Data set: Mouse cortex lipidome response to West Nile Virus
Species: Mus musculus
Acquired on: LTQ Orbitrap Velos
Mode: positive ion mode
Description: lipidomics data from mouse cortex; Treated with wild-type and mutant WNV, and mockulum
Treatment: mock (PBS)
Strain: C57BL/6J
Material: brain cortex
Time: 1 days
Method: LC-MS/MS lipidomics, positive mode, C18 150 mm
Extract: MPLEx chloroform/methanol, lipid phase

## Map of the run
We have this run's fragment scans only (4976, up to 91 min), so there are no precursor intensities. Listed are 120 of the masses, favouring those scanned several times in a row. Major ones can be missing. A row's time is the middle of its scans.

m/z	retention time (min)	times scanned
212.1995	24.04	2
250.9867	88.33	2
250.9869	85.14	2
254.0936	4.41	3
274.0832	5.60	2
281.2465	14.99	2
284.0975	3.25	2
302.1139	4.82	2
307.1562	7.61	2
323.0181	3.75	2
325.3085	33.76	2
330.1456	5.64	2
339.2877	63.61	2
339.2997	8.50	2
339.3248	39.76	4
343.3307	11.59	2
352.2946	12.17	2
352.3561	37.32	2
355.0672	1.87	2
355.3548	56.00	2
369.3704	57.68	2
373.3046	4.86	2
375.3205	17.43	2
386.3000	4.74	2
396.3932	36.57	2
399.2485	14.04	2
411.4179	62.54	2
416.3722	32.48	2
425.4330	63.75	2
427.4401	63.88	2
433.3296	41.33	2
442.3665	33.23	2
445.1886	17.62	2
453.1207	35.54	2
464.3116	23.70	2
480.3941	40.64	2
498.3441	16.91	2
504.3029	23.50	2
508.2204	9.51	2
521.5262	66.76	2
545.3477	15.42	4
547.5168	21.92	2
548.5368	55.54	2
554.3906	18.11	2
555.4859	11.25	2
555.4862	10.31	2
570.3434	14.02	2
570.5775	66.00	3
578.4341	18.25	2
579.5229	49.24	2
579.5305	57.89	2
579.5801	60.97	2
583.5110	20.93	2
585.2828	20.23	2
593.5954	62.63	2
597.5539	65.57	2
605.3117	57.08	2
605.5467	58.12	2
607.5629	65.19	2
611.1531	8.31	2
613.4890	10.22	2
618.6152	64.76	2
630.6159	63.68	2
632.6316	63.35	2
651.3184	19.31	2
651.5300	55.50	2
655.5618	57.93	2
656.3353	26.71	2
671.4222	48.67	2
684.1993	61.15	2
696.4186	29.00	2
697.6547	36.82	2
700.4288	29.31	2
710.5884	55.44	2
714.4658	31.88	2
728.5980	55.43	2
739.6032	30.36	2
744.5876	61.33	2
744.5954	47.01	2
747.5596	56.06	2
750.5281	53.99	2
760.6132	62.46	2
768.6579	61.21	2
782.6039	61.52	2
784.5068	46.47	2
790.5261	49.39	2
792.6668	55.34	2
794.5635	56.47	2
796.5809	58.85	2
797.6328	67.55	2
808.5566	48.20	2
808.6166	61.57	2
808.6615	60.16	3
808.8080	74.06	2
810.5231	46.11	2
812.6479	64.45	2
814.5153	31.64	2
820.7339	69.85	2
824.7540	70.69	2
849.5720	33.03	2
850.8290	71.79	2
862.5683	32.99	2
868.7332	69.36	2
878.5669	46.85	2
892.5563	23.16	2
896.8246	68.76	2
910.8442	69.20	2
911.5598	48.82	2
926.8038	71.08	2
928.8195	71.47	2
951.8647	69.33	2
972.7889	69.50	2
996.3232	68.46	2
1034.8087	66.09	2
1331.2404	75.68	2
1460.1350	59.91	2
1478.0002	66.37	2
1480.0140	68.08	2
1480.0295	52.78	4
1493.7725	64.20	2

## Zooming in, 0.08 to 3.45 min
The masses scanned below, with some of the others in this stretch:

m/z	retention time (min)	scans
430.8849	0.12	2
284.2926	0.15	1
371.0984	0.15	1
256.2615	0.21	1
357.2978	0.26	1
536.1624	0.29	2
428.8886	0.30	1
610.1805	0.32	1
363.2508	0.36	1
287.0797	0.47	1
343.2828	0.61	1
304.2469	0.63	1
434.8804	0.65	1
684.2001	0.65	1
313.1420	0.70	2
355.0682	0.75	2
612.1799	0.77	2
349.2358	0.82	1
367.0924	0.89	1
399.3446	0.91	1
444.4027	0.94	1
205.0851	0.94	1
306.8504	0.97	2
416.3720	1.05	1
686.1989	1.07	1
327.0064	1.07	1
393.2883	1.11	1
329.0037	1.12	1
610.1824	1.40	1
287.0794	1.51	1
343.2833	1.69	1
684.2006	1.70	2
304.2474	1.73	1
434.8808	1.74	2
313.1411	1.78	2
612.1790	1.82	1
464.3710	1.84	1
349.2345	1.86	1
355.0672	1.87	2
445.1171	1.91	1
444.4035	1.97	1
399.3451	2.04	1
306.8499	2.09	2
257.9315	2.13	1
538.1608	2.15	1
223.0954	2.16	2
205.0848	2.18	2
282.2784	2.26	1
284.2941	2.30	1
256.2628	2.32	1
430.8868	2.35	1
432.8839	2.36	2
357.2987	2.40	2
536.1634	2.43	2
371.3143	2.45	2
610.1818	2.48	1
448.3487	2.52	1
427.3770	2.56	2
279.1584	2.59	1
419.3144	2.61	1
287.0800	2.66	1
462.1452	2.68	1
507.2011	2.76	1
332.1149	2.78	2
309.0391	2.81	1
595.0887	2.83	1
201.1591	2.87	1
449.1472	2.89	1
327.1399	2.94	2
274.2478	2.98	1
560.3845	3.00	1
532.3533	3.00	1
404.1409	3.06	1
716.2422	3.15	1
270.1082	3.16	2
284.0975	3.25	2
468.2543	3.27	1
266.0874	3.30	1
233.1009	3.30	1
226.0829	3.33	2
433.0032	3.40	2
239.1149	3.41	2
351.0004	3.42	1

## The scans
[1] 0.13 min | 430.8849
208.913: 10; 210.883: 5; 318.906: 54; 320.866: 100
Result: Likely inorganic or metal-containing ion. This scan alone may not settle the call.

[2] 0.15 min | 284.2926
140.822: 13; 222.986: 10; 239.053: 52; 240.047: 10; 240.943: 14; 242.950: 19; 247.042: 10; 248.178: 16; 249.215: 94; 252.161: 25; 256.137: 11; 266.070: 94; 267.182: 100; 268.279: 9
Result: Tentative composition C18H38NO+. This scan alone may not settle the call. Some main peaks are unassigned, so the spectrum may be mixed.

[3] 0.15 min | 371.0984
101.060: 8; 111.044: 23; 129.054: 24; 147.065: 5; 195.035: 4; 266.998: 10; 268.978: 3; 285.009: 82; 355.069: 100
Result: Small ions: 129.054 C6H9O3+, 111.044 C6H7O2+, 101.060 C5H9O2+.

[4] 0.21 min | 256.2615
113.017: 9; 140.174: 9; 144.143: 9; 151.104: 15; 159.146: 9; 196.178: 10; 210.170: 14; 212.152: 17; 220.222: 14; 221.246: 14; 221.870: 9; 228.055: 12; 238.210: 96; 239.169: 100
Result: Tentative composition C16H34NO+. This scan alone may not settle the call. Some main peaks are unassigned, so the spectrum may be mixed.

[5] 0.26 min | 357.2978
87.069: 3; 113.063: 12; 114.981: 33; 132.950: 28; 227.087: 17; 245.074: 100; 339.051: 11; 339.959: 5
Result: Ion formula C21H41O4+; adduct and structure open. This scan alone may not settle the call. Some main peaks are unassigned, so the spectrum may be mixed.

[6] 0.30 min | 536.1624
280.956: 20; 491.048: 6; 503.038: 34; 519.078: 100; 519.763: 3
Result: Likely siloxane background ion. This scan alone may not settle the call.

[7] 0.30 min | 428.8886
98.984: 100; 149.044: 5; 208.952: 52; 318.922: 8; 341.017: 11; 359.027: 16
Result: Likely Tris(1,3-dichloro-2-propyl) phosphate, O=P(OC(CCl)CCl)(OC(CCl)CCl)OC(CCl)CCl or a close isomer (C9H15Cl6O4P, [M+H]+). Likely class: Organic phosphoric acids and derivatives.
Annotated peaks: 208.952 C3H8Cl2O4P+
Candidates for C9H15Cl6O4P [M+H]+, with the chance of each: Tris(1,3-dichloro-2-propyl) phosphate, O=P(OC(CCl)CCl)(OC(CCl)CCl)OC(CCl)CCl: 0.40; not listed: 0.60

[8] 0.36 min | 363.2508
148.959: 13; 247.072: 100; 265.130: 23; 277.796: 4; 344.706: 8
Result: Tentative composition C22H35O4+. This scan alone may not settle the call. Some main peaks are unassigned, so the spectrum may be mixed.

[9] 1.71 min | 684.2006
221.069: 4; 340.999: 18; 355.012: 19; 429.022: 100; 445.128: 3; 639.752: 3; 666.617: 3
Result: Likely siloxane background ion. This scan alone may not settle the call.

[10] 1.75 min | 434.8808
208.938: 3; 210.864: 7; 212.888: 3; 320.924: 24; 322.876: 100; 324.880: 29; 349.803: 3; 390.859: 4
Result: Likely inorganic or metal-containing ion.

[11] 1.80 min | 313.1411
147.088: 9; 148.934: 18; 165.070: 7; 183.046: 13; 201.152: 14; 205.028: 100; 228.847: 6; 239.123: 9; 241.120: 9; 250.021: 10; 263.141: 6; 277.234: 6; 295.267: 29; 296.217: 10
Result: Tentative composition C19H21O4+. This scan alone may not settle the call. Some main peaks are unassigned, so the spectrum may be mixed.

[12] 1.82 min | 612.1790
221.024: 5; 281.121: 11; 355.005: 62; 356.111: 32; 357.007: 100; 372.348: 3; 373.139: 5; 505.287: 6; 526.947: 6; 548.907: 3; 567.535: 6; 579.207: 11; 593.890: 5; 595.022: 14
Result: Likely siloxane background ion. This scan alone may not settle the call.

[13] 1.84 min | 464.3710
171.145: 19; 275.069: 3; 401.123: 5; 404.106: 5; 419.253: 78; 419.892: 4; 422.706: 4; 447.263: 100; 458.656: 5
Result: Tentative composition C28H50NO4+. This scan alone may not settle the call. Some main peaks are unassigned, so the spectrum may be mixed.

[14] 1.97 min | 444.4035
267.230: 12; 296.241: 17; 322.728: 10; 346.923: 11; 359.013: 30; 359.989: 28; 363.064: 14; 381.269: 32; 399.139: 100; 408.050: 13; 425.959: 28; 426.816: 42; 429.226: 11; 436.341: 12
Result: Tentative composition C26H54NO4+. This scan alone may not settle the call. Some main peaks are unassigned, so the spectrum may be mixed.

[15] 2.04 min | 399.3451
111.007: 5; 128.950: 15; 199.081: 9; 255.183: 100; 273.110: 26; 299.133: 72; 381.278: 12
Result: Ion formula C24H47O4+; adduct and structure open. This scan alone may not settle the call. Some main peaks are unassigned, so the spectrum may be mixed.

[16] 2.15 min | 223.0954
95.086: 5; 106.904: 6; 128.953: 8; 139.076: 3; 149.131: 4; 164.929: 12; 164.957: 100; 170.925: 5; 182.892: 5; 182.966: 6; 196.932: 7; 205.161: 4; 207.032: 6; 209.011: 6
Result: Tentative composition C12H15O4+. Another ion of the same compound would help confirm this. Some main peaks are unassigned, so the spectrum may be mixed.

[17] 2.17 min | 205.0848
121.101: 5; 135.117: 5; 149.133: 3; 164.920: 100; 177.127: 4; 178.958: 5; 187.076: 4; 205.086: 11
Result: Likely inorganic or metal-containing ion.

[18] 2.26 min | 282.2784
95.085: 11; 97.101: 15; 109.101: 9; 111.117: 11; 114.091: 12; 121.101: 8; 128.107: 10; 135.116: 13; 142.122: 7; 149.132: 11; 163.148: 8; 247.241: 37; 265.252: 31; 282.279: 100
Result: A weak lead: FA 18:1 amide, C18H35NO, [M+H]+.
Annotated peaks: 95.085 C7H11+; 97.101 C7H13+; 109.101 C8H13+; 111.117 C8H15+; 114.091 C6H12NO+; 121.101 C9H13+; 128.107 C7H14NO+; 135.116 C10H15+; 142.122 C8H16NO+; 149.132 C11H17+; 247.241 C18H31+ loss of H2O + NH3; 265.252 C18H33O+ loss of NH3; 282.279 C18H36NO+ precursor

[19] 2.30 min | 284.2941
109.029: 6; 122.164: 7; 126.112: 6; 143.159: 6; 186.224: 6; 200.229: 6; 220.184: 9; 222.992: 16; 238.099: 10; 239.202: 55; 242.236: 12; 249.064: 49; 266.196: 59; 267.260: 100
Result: Tentative composition C18H38NO+. Some main peaks are unassigned, so the spectrum may be mixed.

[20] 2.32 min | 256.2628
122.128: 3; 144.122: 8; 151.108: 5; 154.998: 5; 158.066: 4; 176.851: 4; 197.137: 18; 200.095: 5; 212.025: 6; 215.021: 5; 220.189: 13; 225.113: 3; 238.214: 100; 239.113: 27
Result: Tentative composition C16H34NO+. This scan alone may not settle the call. Some main peaks are unassigned, so the spectrum may be mixed.

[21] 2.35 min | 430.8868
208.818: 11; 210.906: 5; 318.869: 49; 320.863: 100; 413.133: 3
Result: Likely inorganic or metal-containing ion.

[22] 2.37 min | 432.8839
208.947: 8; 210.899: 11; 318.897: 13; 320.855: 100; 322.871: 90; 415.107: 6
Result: Likely inorganic or metal-containing ion. This scan alone may not settle the call.

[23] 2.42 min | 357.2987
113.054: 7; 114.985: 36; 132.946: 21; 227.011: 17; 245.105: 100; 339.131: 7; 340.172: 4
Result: Ion formula C21H41O4+; adduct and structure open. This scan alone may not settle the call. Some main peaks are unassigned, so the spectrum may be mixed.

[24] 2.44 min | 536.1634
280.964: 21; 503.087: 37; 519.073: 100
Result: Likely siloxane background ion. This scan alone may not settle the call.

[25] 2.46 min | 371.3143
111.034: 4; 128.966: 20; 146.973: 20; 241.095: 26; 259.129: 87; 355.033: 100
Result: Ion formula C22H43O4+; adduct and structure open. This scan alone may not settle the call. Some main peaks are unassigned, so the spectrum may be mixed.

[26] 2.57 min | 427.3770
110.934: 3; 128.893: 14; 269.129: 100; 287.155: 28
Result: Ion formula C26H51O4+; adduct and structure open. This scan alone may not settle the call. Some main peaks are unassigned, so the spectrum may be mixed.

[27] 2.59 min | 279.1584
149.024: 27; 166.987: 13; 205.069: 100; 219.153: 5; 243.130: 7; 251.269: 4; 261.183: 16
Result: Tentative composition C16H23O4+. This scan alone may not settle the call. Some main peaks are unassigned, so the spectrum may be mixed.

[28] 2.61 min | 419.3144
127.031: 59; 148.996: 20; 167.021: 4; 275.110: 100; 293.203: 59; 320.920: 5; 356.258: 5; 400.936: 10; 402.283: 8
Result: Tentative composition C26H43O4+. This scan alone may not settle the call. Some main peaks are unassigned, so the spectrum may be mixed.

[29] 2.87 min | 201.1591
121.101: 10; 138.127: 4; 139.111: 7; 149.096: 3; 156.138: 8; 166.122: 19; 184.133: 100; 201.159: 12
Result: [M+H]+ of C10H20N2O2; a weak lead is decanediamide, NC(=O)CCCCCCCCC(N)=O or something close to it. Likely class: Fatty Acyls.
Annotated peaks: 121.101 C9H13+; 139.111 C9H15O+ loss of CH6N2O; 156.138 C9H18NO+ loss of CH3NO; 166.122 C10H16NO+ loss of H2O + NH3; 184.133 C10H18NO2+ loss of NH3; 201.159 C10H21N2O2+ precursor
Candidates for C10H20N2O2 [M+H]+, with the chance of each: decanediamide, NC(=O)CCCCCCCCC(N)=O: 0.38; 2-methylnonanediamide, CC(CCCCCCC(N)=O)C(N)=O: 0.03; not listed: 0.59

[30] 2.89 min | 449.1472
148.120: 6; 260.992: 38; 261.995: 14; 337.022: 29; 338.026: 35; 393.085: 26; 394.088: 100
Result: Tentative composition C19H31O8P2+. This scan alone may not settle the call. Some main peaks are unassigned, so the spectrum may be mixed.

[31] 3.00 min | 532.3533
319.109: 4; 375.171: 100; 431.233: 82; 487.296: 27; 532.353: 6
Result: Neutral losses: C2H7N to 487.296. Formula candidates: C31H51NO4P+ 0.26.

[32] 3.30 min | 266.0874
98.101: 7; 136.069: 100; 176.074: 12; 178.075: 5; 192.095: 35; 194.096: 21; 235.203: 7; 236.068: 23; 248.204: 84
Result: Ion formula C10H12N5O4+; adduct and structure open. This scan alone may not settle the call. Some main peaks are unassigned, so the spectrum may be mixed.

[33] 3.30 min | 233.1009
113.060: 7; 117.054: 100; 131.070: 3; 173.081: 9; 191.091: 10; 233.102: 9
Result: Ion formula C10H17O6+; adduct and structure open.
Annotated peaks: 113.060 C6H9O2+; 117.054 C5H9O3+; 173.081 C8H13O4+ loss of C2H4O2; 191.091 C8H15O5+ loss of C2H2O; 233.102 C10H17O6+ precursor

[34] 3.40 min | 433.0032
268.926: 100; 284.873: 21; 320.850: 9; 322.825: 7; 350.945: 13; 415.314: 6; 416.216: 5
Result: Likely inorganic or metal-containing ion.

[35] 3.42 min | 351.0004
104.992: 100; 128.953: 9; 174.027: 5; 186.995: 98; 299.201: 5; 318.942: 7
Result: Probably not a sample metabolite as such: salt cluster ion, C8H12O8Na5+.

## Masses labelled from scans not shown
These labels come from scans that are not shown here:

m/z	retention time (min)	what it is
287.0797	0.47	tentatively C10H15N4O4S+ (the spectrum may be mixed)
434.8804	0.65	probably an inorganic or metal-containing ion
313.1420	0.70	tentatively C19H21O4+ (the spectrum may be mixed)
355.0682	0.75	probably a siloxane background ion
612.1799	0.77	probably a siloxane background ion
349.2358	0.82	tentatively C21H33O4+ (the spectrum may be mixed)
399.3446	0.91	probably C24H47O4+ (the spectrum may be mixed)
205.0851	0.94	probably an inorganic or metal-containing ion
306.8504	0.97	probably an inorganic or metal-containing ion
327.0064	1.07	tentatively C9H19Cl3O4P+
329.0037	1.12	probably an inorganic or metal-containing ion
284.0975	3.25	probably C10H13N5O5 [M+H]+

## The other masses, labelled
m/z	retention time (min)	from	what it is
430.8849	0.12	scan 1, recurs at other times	probably an inorganic or metal-containing ion (perhaps background, or a peak's tail)
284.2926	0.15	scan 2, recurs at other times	tentatively C18H38NO+ (the spectrum may be mixed) (perhaps background, or a peak's tail)
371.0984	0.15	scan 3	unknown
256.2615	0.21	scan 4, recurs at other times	tentatively C16H34NO+ (the spectrum may be mixed) (perhaps background, or a peak's tail)
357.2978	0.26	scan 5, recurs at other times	probably C21H41O4+ (the spectrum may be mixed) (perhaps background, or a peak's tail)
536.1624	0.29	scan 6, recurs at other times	probably a siloxane background ion (perhaps background, or a peak's tail)
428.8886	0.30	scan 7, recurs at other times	likely Tris(1,3-dichloro-2-propyl) phosphate or an isomer, C9H15Cl6O4P [M+H]+, usually a lab contaminant (perhaps background, or a peak's tail)
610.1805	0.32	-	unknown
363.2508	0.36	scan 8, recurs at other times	tentatively C22H35O4+ (the spectrum may be mixed) (perhaps background, or a peak's tail)
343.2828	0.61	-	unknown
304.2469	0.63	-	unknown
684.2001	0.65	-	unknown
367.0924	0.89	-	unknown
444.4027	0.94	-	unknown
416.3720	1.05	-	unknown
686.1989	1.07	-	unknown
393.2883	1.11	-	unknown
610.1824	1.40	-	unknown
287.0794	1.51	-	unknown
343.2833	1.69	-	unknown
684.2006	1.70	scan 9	probably a siloxane background ion
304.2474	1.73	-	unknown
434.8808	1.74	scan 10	probably an inorganic or metal-containing ion
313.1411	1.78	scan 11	tentatively C19H21O4+ (the spectrum may be mixed)
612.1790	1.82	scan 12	probably a siloxane background ion
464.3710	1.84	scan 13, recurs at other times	tentatively C28H50NO4+ (the spectrum may be mixed) (perhaps background, or a peak's tail)
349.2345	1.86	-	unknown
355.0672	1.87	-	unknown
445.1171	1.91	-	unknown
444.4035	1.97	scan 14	tentatively C26H54NO4+ (the spectrum may be mixed)
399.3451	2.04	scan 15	probably C24H47O4+ (the spectrum may be mixed)
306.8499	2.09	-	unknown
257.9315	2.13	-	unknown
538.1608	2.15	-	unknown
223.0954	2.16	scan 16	tentatively C12H15O4+ (the spectrum may be mixed)
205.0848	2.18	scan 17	probably an inorganic or metal-containing ion
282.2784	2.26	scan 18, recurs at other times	tentatively FA 18:1 amide, C18H35NO [M+H]+, usually a lab contaminant (perhaps background, or a peak's tail)
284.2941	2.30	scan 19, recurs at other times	tentatively C18H38NO+ (the spectrum may be mixed) (perhaps background, or a peak's tail)
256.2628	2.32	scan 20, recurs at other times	tentatively C16H34NO+ (the spectrum may be mixed) (perhaps background, or a peak's tail)
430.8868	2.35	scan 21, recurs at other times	probably an inorganic or metal-containing ion (perhaps background, or a peak's tail)
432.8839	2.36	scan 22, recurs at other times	probably an inorganic or metal-containing ion (perhaps background, or a peak's tail)
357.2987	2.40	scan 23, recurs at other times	probably C21H41O4+ (the spectrum may be mixed) (perhaps background, or a peak's tail)
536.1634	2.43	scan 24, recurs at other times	probably a siloxane background ion (perhaps background, or a peak's tail)
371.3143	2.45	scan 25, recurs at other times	probably C22H43O4+ (the spectrum may be mixed) (perhaps background, or a peak's tail)
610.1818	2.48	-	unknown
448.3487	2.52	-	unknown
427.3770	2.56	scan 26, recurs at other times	probably C26H51O4+ (the spectrum may be mixed) (perhaps background, or a peak's tail)
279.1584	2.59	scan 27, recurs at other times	tentatively C16H23O4+ (the spectrum may be mixed) (perhaps background, or a peak's tail)
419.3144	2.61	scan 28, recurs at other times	tentatively C26H43O4+ (the spectrum may be mixed) (perhaps background, or a peak's tail)
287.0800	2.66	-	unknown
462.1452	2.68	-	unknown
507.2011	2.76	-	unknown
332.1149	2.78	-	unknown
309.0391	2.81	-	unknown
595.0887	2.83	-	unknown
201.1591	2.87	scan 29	tentatively decanediamide or an isomer, C10H20N2O2 [M+H]+
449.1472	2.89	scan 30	tentatively C19H31O8P2+ (the spectrum may be mixed)
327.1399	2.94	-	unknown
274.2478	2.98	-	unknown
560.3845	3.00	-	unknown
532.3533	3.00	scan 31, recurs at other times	unknown (perhaps background, or a peak's tail)
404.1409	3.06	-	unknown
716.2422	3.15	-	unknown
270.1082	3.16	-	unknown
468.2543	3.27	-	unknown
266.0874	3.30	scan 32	probably C10H12N5O4+ (the spectrum may be mixed)
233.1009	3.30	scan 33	C10H17O6+
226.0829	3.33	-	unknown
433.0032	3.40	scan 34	probably an inorganic or metal-containing ion
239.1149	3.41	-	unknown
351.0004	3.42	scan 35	probably a salt cluster ion